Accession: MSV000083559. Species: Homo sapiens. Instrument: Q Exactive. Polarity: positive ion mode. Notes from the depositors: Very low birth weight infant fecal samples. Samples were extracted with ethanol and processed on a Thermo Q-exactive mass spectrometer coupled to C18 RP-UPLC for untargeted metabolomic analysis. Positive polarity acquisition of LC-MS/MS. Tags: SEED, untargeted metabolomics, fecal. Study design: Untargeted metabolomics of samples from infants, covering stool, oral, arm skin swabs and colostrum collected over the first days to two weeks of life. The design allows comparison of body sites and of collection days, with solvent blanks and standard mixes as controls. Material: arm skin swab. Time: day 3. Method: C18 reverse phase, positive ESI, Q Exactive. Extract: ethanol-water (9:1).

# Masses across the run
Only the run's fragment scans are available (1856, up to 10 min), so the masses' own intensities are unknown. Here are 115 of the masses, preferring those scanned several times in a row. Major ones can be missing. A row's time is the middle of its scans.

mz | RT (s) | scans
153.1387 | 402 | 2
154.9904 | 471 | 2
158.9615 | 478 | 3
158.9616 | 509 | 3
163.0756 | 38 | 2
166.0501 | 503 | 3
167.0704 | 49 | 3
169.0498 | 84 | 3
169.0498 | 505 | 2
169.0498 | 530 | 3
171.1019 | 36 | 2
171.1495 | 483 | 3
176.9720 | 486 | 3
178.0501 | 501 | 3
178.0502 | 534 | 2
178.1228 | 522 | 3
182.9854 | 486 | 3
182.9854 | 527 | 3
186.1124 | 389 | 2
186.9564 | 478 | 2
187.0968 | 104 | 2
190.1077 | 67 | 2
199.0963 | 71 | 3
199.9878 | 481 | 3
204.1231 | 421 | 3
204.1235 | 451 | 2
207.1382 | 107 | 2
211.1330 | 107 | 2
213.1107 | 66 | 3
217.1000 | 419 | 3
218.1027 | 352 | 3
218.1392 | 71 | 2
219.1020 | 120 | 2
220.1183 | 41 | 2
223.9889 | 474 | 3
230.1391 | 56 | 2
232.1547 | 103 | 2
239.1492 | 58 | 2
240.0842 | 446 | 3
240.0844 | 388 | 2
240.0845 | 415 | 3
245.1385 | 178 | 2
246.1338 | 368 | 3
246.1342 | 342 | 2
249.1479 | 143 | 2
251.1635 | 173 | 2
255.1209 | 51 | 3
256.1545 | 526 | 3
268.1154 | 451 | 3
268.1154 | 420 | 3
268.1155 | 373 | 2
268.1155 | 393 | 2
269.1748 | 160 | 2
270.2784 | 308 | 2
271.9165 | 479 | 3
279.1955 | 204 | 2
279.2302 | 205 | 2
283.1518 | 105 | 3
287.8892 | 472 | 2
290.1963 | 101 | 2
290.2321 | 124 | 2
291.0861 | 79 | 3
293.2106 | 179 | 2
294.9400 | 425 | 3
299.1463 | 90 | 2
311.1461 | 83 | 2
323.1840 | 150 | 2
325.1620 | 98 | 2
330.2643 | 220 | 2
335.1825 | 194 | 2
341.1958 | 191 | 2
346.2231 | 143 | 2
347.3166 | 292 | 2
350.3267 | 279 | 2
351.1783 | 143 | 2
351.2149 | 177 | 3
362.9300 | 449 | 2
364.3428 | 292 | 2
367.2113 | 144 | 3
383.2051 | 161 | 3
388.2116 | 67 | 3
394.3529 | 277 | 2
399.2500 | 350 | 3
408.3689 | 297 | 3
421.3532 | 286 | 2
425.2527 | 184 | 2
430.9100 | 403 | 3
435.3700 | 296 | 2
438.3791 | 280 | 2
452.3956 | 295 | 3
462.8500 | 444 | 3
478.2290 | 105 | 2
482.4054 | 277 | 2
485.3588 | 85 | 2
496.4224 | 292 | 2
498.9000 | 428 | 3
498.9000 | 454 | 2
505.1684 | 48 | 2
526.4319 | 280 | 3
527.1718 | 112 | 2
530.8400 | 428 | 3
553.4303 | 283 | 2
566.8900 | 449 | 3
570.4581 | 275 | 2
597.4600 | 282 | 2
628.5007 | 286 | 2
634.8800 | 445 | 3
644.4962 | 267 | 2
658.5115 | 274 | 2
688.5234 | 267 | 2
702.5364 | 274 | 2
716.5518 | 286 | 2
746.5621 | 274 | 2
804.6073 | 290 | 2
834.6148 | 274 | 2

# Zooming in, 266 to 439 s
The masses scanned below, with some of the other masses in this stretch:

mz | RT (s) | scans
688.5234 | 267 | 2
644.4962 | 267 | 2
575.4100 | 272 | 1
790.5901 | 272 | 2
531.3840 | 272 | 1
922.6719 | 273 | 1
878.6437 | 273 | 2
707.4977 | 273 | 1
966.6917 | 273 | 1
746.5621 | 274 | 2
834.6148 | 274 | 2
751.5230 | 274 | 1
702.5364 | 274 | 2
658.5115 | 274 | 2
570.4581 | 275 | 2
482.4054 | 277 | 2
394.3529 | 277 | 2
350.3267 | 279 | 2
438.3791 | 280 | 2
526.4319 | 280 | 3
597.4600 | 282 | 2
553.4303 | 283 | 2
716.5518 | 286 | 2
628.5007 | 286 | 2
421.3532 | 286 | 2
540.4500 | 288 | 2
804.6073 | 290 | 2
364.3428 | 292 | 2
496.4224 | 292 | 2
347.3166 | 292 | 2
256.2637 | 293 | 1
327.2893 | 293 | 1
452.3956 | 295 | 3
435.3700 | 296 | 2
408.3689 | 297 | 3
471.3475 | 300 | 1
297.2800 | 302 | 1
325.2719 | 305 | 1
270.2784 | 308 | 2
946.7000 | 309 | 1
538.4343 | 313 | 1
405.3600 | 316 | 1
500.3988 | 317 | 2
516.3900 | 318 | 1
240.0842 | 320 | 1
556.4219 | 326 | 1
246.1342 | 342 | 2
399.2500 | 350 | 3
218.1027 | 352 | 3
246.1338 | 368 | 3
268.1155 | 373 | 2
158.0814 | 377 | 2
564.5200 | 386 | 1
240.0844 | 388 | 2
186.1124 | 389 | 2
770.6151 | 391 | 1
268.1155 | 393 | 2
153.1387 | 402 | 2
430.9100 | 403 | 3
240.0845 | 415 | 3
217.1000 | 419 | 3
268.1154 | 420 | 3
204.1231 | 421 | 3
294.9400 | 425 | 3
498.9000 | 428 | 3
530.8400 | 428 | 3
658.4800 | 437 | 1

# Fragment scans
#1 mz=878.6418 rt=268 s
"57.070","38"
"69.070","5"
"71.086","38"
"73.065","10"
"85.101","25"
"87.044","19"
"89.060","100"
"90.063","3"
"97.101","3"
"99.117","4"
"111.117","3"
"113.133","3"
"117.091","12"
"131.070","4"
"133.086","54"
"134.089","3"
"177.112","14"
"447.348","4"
Tentatively CCCCCCCCCCCCCOCCOCCOCCOCCOCCOCCOCCOCCOCCOCCOCCOCCOCCOCCOCCO or a related isomer (C43H88O16, [M+NH4]+). Confidence 0.51.
Peaks: 57.070 = C4H9+; 69.070 = C5H9+; 71.086 = C5H11+; 73.065 = C4H9O+; 85.101 = C6H13+; 87.044 = C4H7O2+; 89.060 = C4H9O2+; 117.091 = C6H13O2+; 131.070 = C6H11O3+; 133.086 = C6H13O3+; 177.112 = C8H17O4+
Chance of each structure for C43H88O16 [M+NH4]+: CCCCCCCCCCCCCOCCOCCOCCOCCOCCOCCOCCOCCOCCOCCOCCOCCOCCOCCOCCO, p=0.28; CC(C)CCCCCCCCCCOCCOCCOCCOCCOCCOCCOCCOCCOCCOCCOCCOCCOCCOCCOCCO, p=0.07; not listed, p=0.65

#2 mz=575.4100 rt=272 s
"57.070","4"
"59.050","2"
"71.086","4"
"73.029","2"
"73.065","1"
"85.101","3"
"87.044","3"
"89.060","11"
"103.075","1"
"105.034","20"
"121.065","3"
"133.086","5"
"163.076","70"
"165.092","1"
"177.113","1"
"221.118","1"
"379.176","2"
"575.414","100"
Tentatively CCCCCCCCCCCCCOCCOCCOCCOCCOCCOCCOCCOCCO or a related isomer (C29H60O9, [M+Na]+). Confidence 0.50. Class: Organooxygen compounds. This ion alone may not settle the call.
Peaks: 57.070 = C4H9+; 71.086 = C5H11+; 85.101 = C6H13+; 87.044 = C4H7O2+; 89.060 = C4H9O2+; 105.034 = C7H5O+; 133.086 = C6H13O3+; 163.076 = C10H11O2+; 575.414 = C29H60NaO9+ (precursor)

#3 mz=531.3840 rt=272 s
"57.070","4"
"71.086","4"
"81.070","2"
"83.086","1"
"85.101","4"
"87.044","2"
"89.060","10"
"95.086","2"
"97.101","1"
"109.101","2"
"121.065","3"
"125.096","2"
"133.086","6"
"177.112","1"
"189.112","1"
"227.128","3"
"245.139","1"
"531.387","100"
Likely formula C27H56O8 ([M+Na]+, ion C27H56NaO8+). This ion alone may not settle the call. Confidence 0.72.
Peaks: 57.070 = C4H9+; 71.086 = C5H11+; 81.070 = C6H9+; 83.086 = C6H11+; 85.101 = C6H13+; 87.044 = C4H7O2+; 95.086 = C7H11+; 97.101 = C7H13+; 109.101 = C8H13+; 121.065 = C8H9O+; 189.112 = C9H17O4+; 227.128 = C12H19O4+; 245.139 = C12H21O5+; 531.387 = C27H56NaO8+ (precursor)

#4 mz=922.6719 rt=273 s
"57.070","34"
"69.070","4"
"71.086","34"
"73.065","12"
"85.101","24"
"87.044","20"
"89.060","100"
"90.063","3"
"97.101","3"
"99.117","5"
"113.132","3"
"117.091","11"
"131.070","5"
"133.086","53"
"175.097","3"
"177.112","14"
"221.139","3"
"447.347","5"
Likely formula C45H92O17 ([M+NH4]+, ion C45H96NO17+). A better scan would help confirm this. Confidence 0.87.
Peaks: 57.070 = C4H9+; 71.086 = C5H11+; 73.065 = C4H9O+; 85.101 = C6H13+; 87.044 = C4H7O2+; 89.060 = C4H9O2+; 99.117 = C7H15+; 117.091 = C6H13O2+; 131.070 = C6H11O3+; 133.086 = C6H13O3+; 177.112 = C8H17O4+; 447.347 = C28H47O4+
Chance of each structure for C45H92O17 [M+NH4]+: CCCCCCCCCCCCCOCCOCCOCCOCCOCCOCCOCCOCCOCCOCCOCCOCCOCCOCCOCCOCCO, p=0.27; CC(C)CCCCCCCCCCOCCOCCOCCOCCOCCOCCOCCOCCOCCOCCOCCOCCOCCOCCOCCOCCO, p=0.07; not listed, p=0.66

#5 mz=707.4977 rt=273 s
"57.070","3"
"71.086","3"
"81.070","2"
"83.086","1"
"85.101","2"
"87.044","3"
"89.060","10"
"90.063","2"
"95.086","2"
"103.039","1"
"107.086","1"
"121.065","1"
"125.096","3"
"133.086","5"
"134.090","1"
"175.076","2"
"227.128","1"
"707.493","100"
By mass alone: 107.086 C8H11+, 103.039 C4H7O3+, 95.086 C7H11+, 89.060 C4H9O2+, 87.044 C4H7O2+, 85.101 C6H13+, 83.086 C6H11+, 81.070 C6H9+, 71.086 C5H11+, 57.070 C4H9+. Ranked ion formulas (unconfirmed): C37H71O12+ 0.10. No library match.

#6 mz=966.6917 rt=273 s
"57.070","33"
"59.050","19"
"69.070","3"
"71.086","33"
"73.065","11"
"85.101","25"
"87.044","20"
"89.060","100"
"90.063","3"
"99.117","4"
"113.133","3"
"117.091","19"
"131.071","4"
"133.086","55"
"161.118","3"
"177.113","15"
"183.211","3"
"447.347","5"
Tentatively CCCCCCCCCCCCCOCCOCCOCCOCCOCCOCCOCCOCCOCCOCCOCCOCCOCCOCCOCCOCCOCCO or a related isomer (C47H96O18, [M+NH4]+). Confidence 0.51.
Peaks: 57.070 = C4H9+; 59.050 = C3H7O+; 71.086 = C5H11+; 73.065 = C4H9O+; 85.101 = C6H13+; 87.044 = C4H7O2+; 89.060 = C4H9O2+; 117.091 = C6H13O2+; 131.071 = C6H11O3+; 133.086 = C6H13O3+; 177.113 = C8H17O4+; 447.347 = C28H47O4+
Chance of each structure for C47H96O18 [M+NH4]+: CCCCCCCCCCCCCOCCOCCOCCOCCOCCOCCOCCOCCOCCOCCOCCOCCOCCOCCOCCOCCOCCO, p=0.28; CC(C)CCCCCCCCCCOCCOCCOCCOCCOCCOCCOCCOCCOCCOCCOCCOCCOCCOCCOCCOCCOCCO, p=0.15; not listed, p=0.57

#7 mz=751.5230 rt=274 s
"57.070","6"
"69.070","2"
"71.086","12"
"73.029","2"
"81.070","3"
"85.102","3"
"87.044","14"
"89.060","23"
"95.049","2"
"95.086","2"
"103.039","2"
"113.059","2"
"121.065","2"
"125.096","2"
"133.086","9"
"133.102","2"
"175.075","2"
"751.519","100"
By mass alone: 133.102 C10H13+, 103.039 C4H7O3+, 95.086 C7H11+, 89.060 C4H9O2+, 87.044 C4H7O2+, 85.102 C6H13+, 81.070 C6H9+, 73.029 C3H5O2+, 71.086 C5H11+, 69.070 C5H9+, 57.070 C4H9+. Ranked ion formulas (unconfirmed): C39H75O13+ 0.08. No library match.

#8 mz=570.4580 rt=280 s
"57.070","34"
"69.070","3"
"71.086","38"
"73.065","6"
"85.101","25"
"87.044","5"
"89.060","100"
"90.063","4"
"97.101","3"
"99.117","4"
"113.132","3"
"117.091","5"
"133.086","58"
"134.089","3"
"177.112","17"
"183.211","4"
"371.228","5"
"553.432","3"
Comes out with scan 2, and together they fit one molecule, C29H60O9, as [M+Na]+ there and [M+NH4]+ here. Tentatively CCCCCCCCCCCCCOCCOCCOCCOCCOCCOCCOCCOCCO or a related isomer (C29H60O9, [M+NH4]+). Confidence 0.52. Class: Organooxygen compounds.
Peaks: 57.070 = C4H9+; 71.086 = C5H11+; 73.065 = C4H9O+; 85.101 = C6H13+; 87.044 = C4H7O2+; 89.060 = C4H9O2+; 117.091 = C6H13O2+; 133.086 = C6H13O3+; 177.112 = C8H17O4+; 371.228 = C16H35O9+
Chance of each structure for C29H60O9 [M+NH4]+: CCCCCCCCCCCCCOCCOCCOCCOCCOCCOCCOCCOCCO, p=0.41; CC(C)CCCCCCCCCCOCCOCCOCCOCCOCCOCCOCCOCCO, p=0.10; not listed, p=0.49

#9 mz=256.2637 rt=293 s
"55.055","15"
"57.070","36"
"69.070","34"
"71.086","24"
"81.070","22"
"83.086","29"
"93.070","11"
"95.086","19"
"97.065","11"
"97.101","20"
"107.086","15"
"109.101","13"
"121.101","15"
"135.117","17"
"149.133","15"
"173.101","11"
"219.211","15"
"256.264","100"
Likely formula C16H33NO ([M+H]+, ion C16H34NO+). Confidence 0.75.
Peaks: 55.055 = C4H7+; 57.070 = C4H9+; 69.070 = C5H9+; 71.086 = C5H11+; 81.070 = C6H9+; 83.086 = C6H11+; 93.070 = C7H9+; 95.086 = C7H11+; 97.065 = C6H9O+; 97.101 = C7H13+; 107.086 = C8H11+; 109.101 = C8H13+; 121.101 = C9H13+; 135.117 = C10H15+; 256.264 = C16H34NO+ (precursor)
Chance of each structure for C16H33NO [M+H]+: Palmitamide, CCCCCCCCCCCCCCCC(N)=O, p=0.23; not listed, p=0.77

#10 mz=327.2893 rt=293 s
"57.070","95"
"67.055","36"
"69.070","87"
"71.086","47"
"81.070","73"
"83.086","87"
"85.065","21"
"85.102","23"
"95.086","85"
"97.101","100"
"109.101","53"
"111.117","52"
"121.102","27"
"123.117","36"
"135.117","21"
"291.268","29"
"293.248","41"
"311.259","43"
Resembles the [M+H]+ spectrum of Methyl 12-hydroxyoctadecanoate (CCCCCCC(O)CCCCCCCCCCC(=O)OC, m/z 315.2894); the precursor differs by +C. (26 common, 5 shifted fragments) So [M+H]+ of C20H38O3. The scaffold is a hypothesis.
Peaks: 57.070 = C4H9+; 67.055 = C5H7+; 69.070 = C5H9+; 71.086 = C5H11+; 81.070 = C6H9+; 83.086 = C6H11+; 85.065 = C5H9O+; 85.102 = C6H13+; 95.086 = C7H11+; 97.101 = C7H13+; 109.101 = C8H13+; 111.117 = C8H15+; 121.102 = C9H13+; 123.117 = C9H15+; 135.117 = C10H15+

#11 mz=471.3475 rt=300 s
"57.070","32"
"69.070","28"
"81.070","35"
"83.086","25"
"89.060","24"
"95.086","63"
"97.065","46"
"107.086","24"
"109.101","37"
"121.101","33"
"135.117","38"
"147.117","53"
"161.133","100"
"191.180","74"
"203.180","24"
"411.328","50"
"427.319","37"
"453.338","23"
The ion is C30H47O4+. Confidence 0.98. Class: Prenol lipids.
Peaks: 57.070 = C4H9+; 69.070 = C5H9+; 81.070 = C6H9+; 83.086 = C6H11+; 95.086 = C7H11+; 97.065 = C6H9O+; 107.086 = C8H11+; 109.101 = C8H13+; 121.101 = C9H13+; 135.117 = C10H15+; 147.117 = C11H15+; 161.133 = C12H17+; 191.180 = C14H23+; 203.180 = C15H23+; 411.328 = C28H43O2+ (C2H4O2 lost); 427.319 = C28H43O3+ (C2H4O lost); 453.338 = C30H45O3+ (H2O lost)

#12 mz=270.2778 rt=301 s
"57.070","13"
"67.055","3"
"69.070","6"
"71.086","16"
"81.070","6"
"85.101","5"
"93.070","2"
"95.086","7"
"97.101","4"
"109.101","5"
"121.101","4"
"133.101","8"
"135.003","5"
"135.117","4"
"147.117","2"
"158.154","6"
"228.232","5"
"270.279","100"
Likely formula C17H35NO ([M+H]+, ion C17H36NO+). A better scan would help confirm this. Confidence 0.73.
Peaks: 57.070 = C4H9+; 67.055 = C5H7+; 69.070 = C5H9+; 71.086 = C5H11+; 81.070 = C6H9+; 85.101 = C6H13+; 93.070 = C7H9+; 95.086 = C7H11+; 97.101 = C7H13+; 109.101 = C8H13+; 121.101 = C9H13+; 135.117 = C10H15+; 158.154 = C9H20NO+; 228.232 = C14H30NO+ (C3H6 lost); 270.279 = C17H36NO+ (precursor)
Chance of each structure for C17H35NO [M+H]+: Heptadecanamide, CCCCCCCCCCCCCCCCC(N)=O, p=0.22; not listed, p=0.78

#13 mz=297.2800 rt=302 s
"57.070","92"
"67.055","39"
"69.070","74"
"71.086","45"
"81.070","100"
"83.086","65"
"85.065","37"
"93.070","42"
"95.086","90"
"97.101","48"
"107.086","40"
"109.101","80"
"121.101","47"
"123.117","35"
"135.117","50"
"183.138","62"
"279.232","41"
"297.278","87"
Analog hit: FA 18:1 | [M+H]+ | delta +14.0157 | +CH2. 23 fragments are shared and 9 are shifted. That gives C19H36O2 ([M+H]+). Most simply one more CH2 (methylated form or homolog), position undetermined. The formula is firmer than the structure.
Peaks: 57.070 = C4H9+; 67.055 = C5H7+; 69.070 = C5H9+; 71.086 = C5H11+; 81.070 = C6H9+; 83.086 = C6H11+; 85.065 = C5H9O+; 93.070 = C7H9+; 95.086 = C7H11+; 97.101 = C7H13+; 107.086 = C8H11+; 109.101 = C8H13+; 121.101 = C9H13+; 123.117 = C9H15+; 135.117 = C10H15+; 297.278 = C19H37O2+ (precursor)

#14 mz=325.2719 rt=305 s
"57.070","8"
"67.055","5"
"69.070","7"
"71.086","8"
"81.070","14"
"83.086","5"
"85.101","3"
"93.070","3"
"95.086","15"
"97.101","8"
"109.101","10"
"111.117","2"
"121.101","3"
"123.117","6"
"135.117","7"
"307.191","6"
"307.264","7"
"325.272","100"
The ion is C20H37O3+. Confidence 0.95.
Peaks: 57.070 = C4H9+; 67.055 = C5H7+; 69.070 = C5H9+; 71.086 = C5H11+; 81.070 = C6H9+; 83.086 = C6H11+; 85.101 = C6H13+; 93.070 = C7H9+; 95.086 = C7H11+; 97.101 = C7H13+; 109.101 = C8H13+; 111.117 = C8H15+; 121.101 = C9H13+; 123.117 = C9H15+; 135.117 = C10H15+; 307.264 = C20H35O2+ (H2O lost); 325.272 = C20H37O3+ (precursor)

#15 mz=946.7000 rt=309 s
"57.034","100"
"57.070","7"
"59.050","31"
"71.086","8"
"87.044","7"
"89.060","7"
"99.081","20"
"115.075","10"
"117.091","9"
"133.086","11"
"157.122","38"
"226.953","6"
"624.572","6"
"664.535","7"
By mass alone: 89.060 C4H9O2+, 87.044 C4H7O2+, 71.086 C5H11+, 59.050 C3H7O+, 57.070 C4H9+, 57.034 C3H5O+. No formula scored well. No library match.

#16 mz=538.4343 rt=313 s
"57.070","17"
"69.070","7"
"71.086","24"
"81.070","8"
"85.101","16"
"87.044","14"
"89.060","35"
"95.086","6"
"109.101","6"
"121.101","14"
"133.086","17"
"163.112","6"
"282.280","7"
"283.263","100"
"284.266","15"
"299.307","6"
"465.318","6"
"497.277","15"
Likely formula C28H56O8 ([M+NH4]+, ion C28H60NO8+). Confidence 0.92.
Peaks: 57.070 = C4H9+; 69.070 = C5H9+; 71.086 = C5H11+; 81.070 = C6H9+; 85.101 = C6H13+; 87.044 = C4H7O2+; 95.086 = C7H11+; 109.101 = C8H13+; 121.101 = C9H13+; 163.112 = C11H15O+; 282.280 = C18H36NO+; 283.263 = C18H35O2+
Chance of each structure for C28H56O8 [M+NH4]+: CCCCCCCCCCCCCCCC(=O)OCCOCCOCCOCCOCCOCCO, p=0.18; not listed, p=0.82

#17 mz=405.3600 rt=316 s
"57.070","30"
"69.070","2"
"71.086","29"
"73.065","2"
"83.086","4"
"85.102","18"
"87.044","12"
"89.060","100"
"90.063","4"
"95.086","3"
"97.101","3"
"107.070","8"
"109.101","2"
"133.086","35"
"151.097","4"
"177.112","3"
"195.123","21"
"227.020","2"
Likely formula C23H48O5 ([M+H]+, ion C23H49O5+). Confidence 0.99. Class: Organooxygen compounds.
Peaks: 57.070 = C4H9+; 71.086 = C5H11+; 85.102 = C6H13+; 87.044 = C4H7O2+; 107.070 = C4H11O3+; 151.097 = C6H15O4+; 195.123 = C8H19O5+

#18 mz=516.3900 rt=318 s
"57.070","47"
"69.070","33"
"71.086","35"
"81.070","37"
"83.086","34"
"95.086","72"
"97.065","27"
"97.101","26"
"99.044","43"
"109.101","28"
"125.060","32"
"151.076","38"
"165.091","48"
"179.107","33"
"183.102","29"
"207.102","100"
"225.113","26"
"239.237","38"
Likely formula C28H50O7 ([M+NH4]+, ion C28H54NO7+). Confidence 0.95.
Peaks: 57.070 = C4H9+; 69.070 = C5H9+; 71.086 = C5H11+; 81.070 = C6H9+; 83.086 = C6H11+; 95.086 = C7H11+; 97.065 = C6H9O+; 97.101 = C7H13+; 99.044 = C5H7O2+; 109.101 = C8H13+; 125.060 = C7H9O2+; 151.076 = C9H11O2+; 165.091 = C10H13O2+; 179.107 = C11H15O2+; 183.102 = C10H15O3+; 207.102 = C12H15O3+; 225.113 = C12H17O4+; 239.237 = C16H31O+

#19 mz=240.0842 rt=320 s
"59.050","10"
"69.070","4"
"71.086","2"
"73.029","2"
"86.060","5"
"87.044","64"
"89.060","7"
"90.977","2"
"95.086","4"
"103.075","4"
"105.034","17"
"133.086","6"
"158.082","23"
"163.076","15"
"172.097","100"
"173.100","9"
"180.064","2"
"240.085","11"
Ion formula probably C9H15NNaO5+. This ion alone may not settle the call. Confidence 0.79.
Peaks: 59.050 = C3H7O+; 86.060 = C4H8NO+; 87.044 = C4H7O2+; 89.060 = C4H9O2+; 103.075 = C5H11O2+; 105.034 = C7H5O+; 133.086 = C6H13O3+; 158.082 = C7H12NO3+ (C2H3NaO2 lost); 172.097 = C8H14NO3+ (CHNaO2 lost); 240.085 = C9H15NNaO5+ (precursor)

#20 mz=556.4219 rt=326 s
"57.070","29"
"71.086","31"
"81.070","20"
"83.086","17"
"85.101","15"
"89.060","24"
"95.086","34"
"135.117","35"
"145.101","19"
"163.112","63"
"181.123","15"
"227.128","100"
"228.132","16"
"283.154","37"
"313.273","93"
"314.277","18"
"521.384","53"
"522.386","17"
Likely formula C31H54O7 ([M+NH4]+, ion C31H58NO7+). Confidence 0.98. Class: Glycerolipids.
Peaks: 57.070 = C4H9+; 71.086 = C5H11+; 81.070 = C6H9+; 83.086 = C6H11+; 85.101 = C6H13+; 95.086 = C7H11+; 135.117 = C10H15+; 145.101 = C11H13+; 163.112 = C11H15O+; 181.123 = C11H17O2+; 227.128 = C12H19O4+; 283.154 = C15H23O5+; 313.273 = C19H37O3+; 521.384 = C31H53O6+ (H2O + NH3 lost)

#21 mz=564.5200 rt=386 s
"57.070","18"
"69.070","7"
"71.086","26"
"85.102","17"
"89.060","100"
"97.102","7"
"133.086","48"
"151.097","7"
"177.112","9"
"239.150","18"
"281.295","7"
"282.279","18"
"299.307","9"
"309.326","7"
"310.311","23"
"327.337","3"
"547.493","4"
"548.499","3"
The ion is C32H70NO6+. Confidence 0.98. Class: Organooxygen compounds.
Peaks: 57.070 = C4H9+; 69.070 = C5H9+; 71.086 = C5H11+; 85.102 = C6H13+; 97.102 = C7H13+; 151.097 = C6H15O4+; 239.150 = C10H23O6+; 282.279 = C18H36NO+; 310.311 = C20H40NO+; 547.493 = C32H67O6+ (NH3 lost)

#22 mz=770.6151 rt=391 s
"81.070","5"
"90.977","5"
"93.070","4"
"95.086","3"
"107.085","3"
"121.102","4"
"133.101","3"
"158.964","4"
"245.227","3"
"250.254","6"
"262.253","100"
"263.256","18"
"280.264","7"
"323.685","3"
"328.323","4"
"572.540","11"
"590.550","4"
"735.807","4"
Lipid HexCer 38:2;O3 (C44H83NO9, [M+H]+); chains and positions are not fixed. Confidence 0.95.
Peaks: 81.070 = C6H9+; 250.254 = C17H32N+; 262.253 = C18H32N+; 280.264 = C18H34NO+; 572.540 = C38H70NO2+

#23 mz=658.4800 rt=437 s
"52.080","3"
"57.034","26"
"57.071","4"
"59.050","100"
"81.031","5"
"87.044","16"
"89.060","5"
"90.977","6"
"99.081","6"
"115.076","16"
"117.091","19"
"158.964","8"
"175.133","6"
By mass alone: 87.044 C4H7O2+, 59.050 C3H7O+, 57.034 C3H5O+. No formula scored well. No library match.

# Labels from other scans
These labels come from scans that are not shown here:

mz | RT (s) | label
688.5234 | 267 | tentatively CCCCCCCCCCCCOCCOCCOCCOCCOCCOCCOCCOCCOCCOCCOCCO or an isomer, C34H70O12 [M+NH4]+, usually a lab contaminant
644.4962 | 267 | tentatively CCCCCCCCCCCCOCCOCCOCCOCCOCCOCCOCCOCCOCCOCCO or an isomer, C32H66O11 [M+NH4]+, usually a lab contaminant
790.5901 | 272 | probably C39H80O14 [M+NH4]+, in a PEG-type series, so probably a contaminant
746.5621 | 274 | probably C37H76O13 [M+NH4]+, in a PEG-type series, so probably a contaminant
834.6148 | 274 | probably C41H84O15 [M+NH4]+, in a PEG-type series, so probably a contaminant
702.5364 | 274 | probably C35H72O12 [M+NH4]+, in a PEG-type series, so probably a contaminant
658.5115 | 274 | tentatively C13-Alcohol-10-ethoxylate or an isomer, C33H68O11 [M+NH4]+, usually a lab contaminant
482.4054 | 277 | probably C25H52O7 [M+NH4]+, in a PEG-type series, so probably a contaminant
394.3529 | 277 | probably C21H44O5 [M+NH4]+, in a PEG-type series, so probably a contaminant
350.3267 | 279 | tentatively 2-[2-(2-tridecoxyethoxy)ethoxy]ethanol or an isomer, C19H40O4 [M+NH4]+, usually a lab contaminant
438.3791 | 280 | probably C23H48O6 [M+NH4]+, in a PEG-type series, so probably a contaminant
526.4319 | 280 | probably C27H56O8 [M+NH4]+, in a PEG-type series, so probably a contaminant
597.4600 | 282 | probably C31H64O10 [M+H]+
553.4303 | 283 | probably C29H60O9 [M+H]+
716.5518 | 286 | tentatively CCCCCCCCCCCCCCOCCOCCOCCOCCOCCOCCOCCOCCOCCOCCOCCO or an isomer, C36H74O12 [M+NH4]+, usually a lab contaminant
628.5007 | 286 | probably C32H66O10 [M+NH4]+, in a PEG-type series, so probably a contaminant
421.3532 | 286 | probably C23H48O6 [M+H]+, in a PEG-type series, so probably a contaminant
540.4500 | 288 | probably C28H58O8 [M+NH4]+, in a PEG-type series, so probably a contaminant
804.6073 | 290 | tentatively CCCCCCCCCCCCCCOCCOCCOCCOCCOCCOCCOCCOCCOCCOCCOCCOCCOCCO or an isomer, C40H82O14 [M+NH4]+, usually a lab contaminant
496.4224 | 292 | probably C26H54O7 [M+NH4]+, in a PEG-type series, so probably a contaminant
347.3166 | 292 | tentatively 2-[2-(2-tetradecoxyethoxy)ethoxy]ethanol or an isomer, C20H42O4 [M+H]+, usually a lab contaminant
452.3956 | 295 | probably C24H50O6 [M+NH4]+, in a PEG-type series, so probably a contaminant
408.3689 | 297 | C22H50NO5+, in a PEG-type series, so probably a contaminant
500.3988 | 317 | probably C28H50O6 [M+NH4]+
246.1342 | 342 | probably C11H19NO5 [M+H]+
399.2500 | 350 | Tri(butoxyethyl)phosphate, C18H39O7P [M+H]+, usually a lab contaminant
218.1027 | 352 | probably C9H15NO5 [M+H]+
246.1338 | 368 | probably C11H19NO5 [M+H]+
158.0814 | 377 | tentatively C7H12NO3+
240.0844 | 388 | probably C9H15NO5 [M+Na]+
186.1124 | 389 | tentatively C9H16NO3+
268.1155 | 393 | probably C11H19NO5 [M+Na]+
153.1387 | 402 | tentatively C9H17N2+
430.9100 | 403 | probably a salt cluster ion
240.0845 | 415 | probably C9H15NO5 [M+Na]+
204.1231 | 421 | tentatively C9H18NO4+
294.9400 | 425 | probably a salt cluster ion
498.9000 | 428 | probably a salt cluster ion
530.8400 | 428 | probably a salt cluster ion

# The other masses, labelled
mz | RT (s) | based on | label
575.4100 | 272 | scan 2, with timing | probably [M+Na]+ of the molecule that gives 570.4581 (tentatively CCCCCCCCCCCCCOCCOCCOCCOCCOCCOCCOCCOCCO or an isomer), usually a lab contaminant
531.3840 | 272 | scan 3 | probably C27H56O8 [M+Na]+
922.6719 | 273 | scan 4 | probably C45H92O17 [M+NH4]+, in a PEG-type series, so probably a contaminant
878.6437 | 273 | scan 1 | tentatively CCCCCCCCCCCCCOCCOCCOCCOCCOCCOCCOCCOCCOCCOCCOCCOCCOCCOCCOCCO or an isomer, C43H88O16 [M+NH4]+, usually a lab contaminant
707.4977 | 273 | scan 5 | unknown
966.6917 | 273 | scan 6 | tentatively CCCCCCCCCCCCCOCCOCCOCCOCCOCCOCCOCCOCCOCCOCCOCCOCCOCCOCCOCCOCCOCCO or an isomer, C47H96O18 [M+NH4]+, usually a lab contaminant
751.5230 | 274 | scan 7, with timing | probably [M+Na]+ of the molecule that gives 746.5621 (C37H76O13), in a PEG-type series, so probably a contaminant
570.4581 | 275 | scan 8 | tentatively CCCCCCCCCCCCCOCCOCCOCCOCCOCCOCCOCCOCCO or an isomer, C29H60O9 [M+NH4]+, usually a lab contaminant
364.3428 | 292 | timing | probably [M+NH4]+ of the molecule that gives 347.3166 (tentatively 2-[2-(2-tetradecoxyethoxy)ethoxy]ethanol or an isomer), usually a lab contaminant
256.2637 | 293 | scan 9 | probably C16H33NO [M+H]+
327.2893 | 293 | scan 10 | probably C20H38O3 [M+H]+
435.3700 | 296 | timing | probably [M+H]+ of the molecule that gives 452.3956 (C24H50O6), in a PEG-type series, so probably a contaminant
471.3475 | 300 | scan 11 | C30H47O4+
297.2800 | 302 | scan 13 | probably C19H36O2 [M+H]+
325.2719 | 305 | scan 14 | C20H37O3+
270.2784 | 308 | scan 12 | probably C17H35NO [M+H]+
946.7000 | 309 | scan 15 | unknown
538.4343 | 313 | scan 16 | probably C28H56O8 [M+NH4]+
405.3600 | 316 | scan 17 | probably C23H48O5 [M+H]+
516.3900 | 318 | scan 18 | probably C28H50O7 [M+NH4]+
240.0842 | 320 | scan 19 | tentatively C9H15NNaO5+
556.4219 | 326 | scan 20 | probably C31H54O7 [M+NH4]+
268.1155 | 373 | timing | probably [M+Na]+ of the molecule that gives 246.1338 (C11H19NO5)
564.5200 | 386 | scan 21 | C32H70NO6+
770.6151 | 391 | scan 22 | HexCer 38:2;O3, C44H83NO9 [M+H]+
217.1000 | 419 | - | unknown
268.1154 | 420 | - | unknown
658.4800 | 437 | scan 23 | unknown

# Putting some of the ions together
- At 274 s, 2 masses probably come from one molecule, C37H76O13, in a PEG-type series, so probably a contaminant: 746.5621 [M+NH4]+ and 751.5230 [M+Na]+.
- At 275 s, 2 masses probably come from one molecule, tentatively CCCCCCCCCCCCCOCCOCCOCCOCCOCCOCCOCCOCCO or an isomer (C29H60O9), usually a lab contaminant: 570.4581 [M+NH4]+ and 575.4100 [M+Na]+.
- At 292 s, 2 masses probably come from one molecule, tentatively 2-[2-(2-tetradecoxyethoxy)ethoxy]ethanol or an isomer (C20H42O4), usually a lab contaminant: 347.3166 [M+H]+ and 364.3428 [M+NH4]+.
- At 295 s, 2 masses probably come from one molecule, C24H50O6, in a PEG-type series, so probably a contaminant: 452.3956 [M+NH4]+ and 435.3700 [M+H]+.
- At 368 s, 2 masses probably come from one molecule, C11H19NO5: 246.1338 [M+H]+ and 268.1155 [M+Na]+.